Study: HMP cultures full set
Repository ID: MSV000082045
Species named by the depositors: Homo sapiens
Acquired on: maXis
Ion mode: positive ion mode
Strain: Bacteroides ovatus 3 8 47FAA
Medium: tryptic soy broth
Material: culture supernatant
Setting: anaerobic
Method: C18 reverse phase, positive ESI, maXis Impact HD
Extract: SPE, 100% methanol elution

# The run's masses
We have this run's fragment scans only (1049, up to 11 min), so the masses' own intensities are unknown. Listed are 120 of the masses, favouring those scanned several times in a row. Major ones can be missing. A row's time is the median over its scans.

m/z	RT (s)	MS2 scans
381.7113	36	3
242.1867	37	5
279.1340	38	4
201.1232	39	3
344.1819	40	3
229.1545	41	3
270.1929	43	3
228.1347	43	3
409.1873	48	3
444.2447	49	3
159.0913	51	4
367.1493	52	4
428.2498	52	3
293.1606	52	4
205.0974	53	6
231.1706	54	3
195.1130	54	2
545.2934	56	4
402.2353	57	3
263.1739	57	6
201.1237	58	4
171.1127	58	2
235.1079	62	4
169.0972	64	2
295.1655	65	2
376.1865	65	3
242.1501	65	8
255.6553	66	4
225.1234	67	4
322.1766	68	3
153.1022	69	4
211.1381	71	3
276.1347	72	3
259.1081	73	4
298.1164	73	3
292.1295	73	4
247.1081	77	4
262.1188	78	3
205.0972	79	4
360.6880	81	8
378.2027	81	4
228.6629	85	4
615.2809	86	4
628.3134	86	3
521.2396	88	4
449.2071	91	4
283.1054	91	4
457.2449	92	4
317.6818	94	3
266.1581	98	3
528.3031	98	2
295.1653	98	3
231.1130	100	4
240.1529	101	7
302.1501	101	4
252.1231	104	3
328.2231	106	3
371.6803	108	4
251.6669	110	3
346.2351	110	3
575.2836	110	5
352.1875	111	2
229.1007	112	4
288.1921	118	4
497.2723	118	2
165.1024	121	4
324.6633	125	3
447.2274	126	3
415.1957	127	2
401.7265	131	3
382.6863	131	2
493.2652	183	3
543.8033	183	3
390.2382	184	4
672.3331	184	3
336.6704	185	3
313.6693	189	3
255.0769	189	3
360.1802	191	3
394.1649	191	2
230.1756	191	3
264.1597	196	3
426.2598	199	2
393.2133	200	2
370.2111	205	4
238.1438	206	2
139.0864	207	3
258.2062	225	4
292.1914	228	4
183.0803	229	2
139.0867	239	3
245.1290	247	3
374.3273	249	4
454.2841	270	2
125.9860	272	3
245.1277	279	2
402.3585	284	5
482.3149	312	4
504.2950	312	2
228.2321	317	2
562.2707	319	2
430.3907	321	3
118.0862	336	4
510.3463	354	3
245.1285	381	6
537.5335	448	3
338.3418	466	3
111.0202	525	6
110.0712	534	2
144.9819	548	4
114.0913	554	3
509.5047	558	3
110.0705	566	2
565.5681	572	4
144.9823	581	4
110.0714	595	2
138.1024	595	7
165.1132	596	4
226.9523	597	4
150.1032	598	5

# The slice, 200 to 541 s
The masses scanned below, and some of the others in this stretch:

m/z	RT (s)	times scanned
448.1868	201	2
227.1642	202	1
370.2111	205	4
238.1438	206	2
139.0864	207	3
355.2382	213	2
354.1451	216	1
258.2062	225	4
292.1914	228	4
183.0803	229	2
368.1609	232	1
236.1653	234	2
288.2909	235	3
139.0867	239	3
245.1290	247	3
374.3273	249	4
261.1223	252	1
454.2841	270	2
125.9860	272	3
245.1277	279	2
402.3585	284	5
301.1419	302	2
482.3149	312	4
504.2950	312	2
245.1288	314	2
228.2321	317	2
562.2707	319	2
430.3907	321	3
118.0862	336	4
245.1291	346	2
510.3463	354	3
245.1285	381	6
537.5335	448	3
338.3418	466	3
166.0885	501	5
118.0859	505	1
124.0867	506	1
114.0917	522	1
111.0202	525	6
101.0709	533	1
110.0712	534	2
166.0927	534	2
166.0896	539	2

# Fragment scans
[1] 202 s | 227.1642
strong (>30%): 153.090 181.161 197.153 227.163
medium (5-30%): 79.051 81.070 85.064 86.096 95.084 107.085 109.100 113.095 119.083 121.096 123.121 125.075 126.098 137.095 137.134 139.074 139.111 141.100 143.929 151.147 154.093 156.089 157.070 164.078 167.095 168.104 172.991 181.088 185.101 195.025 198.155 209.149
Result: Ion formula C13H23O3+; adduct and structure open.
Structure candidates for C13H22O3 [M+H]+, most likely first:
29% Fresh decan-2-one, CC1CCC(C(C)C)C2(C1)OC(=O)C(C)O2
4% CC(C)=CC1CCC2(OCCO2)C1(C)CO
67% other
Peak assignments:
81.070 C6H9+
85.064 C5H9O+
95.084 C7H11+
107.085 C8H11+
109.100 C8H13+
113.095 C7H13O+
137.095 C9H13O+
139.074 C8H11O2+
139.111 C9H15O+
151.147 C11H19+
153.090 C9H13O2+
197.153 C12H21O2+
227.163 precursor

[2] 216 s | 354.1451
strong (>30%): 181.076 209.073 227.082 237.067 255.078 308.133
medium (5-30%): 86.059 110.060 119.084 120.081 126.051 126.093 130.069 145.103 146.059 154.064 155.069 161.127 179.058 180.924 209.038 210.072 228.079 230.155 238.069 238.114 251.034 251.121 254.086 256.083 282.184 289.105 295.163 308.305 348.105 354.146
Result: Likely formula C19H19N3O4 ([M+H]+, ion C19H20N3O4+). This scan alone may not settle the call.
Peak assignments:
86.059 C4H8NO+
110.060 C6H8NO+
119.084 C9H11+
120.081 C8H10N+
146.059 C9H8NO+
154.064 C11H8N+
181.076 C12H9N2+
227.082 C13H11N2O2+
228.079 C17H10N+
255.078 C17H9N3+•
289.105 C14H15N3O4+•
354.146 precursor

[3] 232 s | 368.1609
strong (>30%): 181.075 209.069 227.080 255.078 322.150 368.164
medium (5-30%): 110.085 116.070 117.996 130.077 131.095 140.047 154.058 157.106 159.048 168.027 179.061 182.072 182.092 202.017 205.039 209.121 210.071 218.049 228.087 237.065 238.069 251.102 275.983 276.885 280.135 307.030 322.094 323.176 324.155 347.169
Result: Likely formula C20H21N3O4 ([M+H]+, ion C20H22N3O4+).
Structure candidates for C20H21N3O4 [M+H]+, most likely first:
10% CC(=O)c1nc(C(=O)NC(CC(C)C)C(=O)O)cc2c1[nH]c1ccccc12 (in silico)
3% CCC(C)C(NC(=O)c1cc2c([nH]c3ccccc32)c(C(C)=O)n1)C(=O)O (in silico)
87% other
Peak assignments:
116.070 C5H10NO2+
140.047 C7H8O3+•
179.061 C12H7N2+
181.075 C12H9N2+
182.092 C8H12N3O2+
209.069 C13H9N2O+
227.080 C13H11N2O2+
228.087 C13H12N2O2+•
237.065 C14H9N2O2+
251.102 C12H15N2O4+

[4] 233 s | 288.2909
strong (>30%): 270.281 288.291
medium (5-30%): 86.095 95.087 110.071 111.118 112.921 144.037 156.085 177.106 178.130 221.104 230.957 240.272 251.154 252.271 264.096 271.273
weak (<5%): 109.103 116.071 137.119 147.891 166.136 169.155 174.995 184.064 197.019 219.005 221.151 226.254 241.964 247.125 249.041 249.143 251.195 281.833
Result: Ion formula C17H38NO2+; adduct and structure open. This scan alone may not settle the call.

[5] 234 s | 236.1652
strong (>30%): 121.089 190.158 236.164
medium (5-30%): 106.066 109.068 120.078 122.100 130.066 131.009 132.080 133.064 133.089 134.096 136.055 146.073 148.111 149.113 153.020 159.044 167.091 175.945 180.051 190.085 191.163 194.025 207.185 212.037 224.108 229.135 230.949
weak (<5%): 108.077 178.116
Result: Likely formula C14H21NO2 ([M+H]+, ion C14H22NO2+). Likely class: Carboxylic acids and derivatives.
Peak assignments:
121.089 C8H11N+•
132.080 C9H10N+
133.064 C9H9O+
133.089 C9H11N+•
134.096 C9H12N+
148.111 C10H14N+
190.158 C13H20N+
236.164 precursor

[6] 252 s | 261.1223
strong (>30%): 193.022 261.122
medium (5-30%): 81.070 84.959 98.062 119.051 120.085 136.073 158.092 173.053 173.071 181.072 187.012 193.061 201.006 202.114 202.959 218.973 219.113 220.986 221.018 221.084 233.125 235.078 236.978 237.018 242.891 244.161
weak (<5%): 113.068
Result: Tentative composition C14H17N2O3+. This spectrum alone may not be enough to confirm it. Some main peaks are unassigned, so the spectrum may be mixed.

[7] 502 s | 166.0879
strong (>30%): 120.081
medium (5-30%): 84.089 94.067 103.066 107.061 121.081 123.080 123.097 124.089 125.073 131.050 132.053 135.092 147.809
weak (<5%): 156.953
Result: Neutral losses: CH2O2 to 120.081. Low-mass fragments fit 120.081 C8H10N+.

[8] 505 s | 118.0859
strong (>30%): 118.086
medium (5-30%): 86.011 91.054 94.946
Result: Ion formula C5H12NO2+; adduct and structure open.

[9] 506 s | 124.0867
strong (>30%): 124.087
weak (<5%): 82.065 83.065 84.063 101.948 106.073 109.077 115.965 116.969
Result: Likely formula C6H9N3 ([M+H]+, ion C6H10N3+).

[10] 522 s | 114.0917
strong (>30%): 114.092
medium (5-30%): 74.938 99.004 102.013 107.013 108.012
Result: Tentative composition C6H12NO+.

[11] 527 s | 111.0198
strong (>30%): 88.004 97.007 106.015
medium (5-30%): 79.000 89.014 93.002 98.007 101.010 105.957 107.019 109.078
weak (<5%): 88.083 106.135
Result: Tentative composition C2H8O3P+. This scan alone may not settle the call. Some main peaks are unassigned, so the spectrum may be mixed.

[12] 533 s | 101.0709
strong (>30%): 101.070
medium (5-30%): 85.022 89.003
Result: Tentative composition C4H9N2O+. This scan alone may not settle the call.

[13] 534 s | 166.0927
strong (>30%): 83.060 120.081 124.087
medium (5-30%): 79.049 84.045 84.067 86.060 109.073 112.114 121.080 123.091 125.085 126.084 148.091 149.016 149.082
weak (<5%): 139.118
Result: Unknown.

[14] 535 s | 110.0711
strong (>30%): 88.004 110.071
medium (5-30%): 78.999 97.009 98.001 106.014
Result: Likely formula C5H7N3 ([M+H]+, ion C5H8N3+).

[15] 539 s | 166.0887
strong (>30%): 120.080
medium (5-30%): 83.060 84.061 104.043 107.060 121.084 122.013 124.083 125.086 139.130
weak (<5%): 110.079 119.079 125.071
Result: Unassigned.

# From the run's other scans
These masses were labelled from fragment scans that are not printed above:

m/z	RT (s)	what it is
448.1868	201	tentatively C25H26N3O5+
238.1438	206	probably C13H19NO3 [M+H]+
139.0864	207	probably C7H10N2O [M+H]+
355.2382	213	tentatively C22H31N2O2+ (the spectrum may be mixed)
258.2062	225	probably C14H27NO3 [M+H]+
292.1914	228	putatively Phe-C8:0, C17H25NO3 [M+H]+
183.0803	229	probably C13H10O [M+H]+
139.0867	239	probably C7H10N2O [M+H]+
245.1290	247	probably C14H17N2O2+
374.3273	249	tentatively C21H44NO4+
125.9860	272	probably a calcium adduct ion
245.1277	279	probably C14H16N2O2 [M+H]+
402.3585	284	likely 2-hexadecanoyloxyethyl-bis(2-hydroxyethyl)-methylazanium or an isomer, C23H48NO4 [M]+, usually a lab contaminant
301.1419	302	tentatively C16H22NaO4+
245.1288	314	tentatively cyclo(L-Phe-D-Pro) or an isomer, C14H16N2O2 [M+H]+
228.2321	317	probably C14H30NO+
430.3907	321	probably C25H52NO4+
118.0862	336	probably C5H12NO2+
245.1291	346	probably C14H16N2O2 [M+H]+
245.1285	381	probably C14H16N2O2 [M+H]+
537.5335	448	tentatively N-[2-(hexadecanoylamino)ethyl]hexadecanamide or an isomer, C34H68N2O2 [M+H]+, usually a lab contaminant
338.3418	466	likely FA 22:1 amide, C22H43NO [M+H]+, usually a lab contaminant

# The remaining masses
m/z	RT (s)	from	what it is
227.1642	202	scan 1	C13H23O3+
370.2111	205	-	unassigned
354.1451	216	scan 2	probably C19H19N3O4 [M+H]+
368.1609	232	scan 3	probably C20H21N3O4 [M+H]+
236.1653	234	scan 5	probably C14H21NO2 [M+H]+
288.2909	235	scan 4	probably C17H38NO2+
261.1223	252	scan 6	tentatively C14H17N2O3+ (the spectrum may be mixed)
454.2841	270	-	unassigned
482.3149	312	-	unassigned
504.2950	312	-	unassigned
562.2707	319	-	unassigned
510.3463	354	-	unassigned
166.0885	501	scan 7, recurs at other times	unassigned (perhaps background, or a peak's tail)
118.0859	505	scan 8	probably C5H12NO2+
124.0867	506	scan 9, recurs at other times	probably C6H9N3 [M+H]+ (perhaps background, or a peak's tail)
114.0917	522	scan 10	tentatively C6H12NO+
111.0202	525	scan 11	tentatively C2H8O3P+ (the spectrum may be mixed)
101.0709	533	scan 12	tentatively C4H9N2O+
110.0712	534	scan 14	probably C5H7N3 [M+H]+
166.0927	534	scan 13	unassigned
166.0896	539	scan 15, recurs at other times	unassigned (perhaps background, or a peak's tail)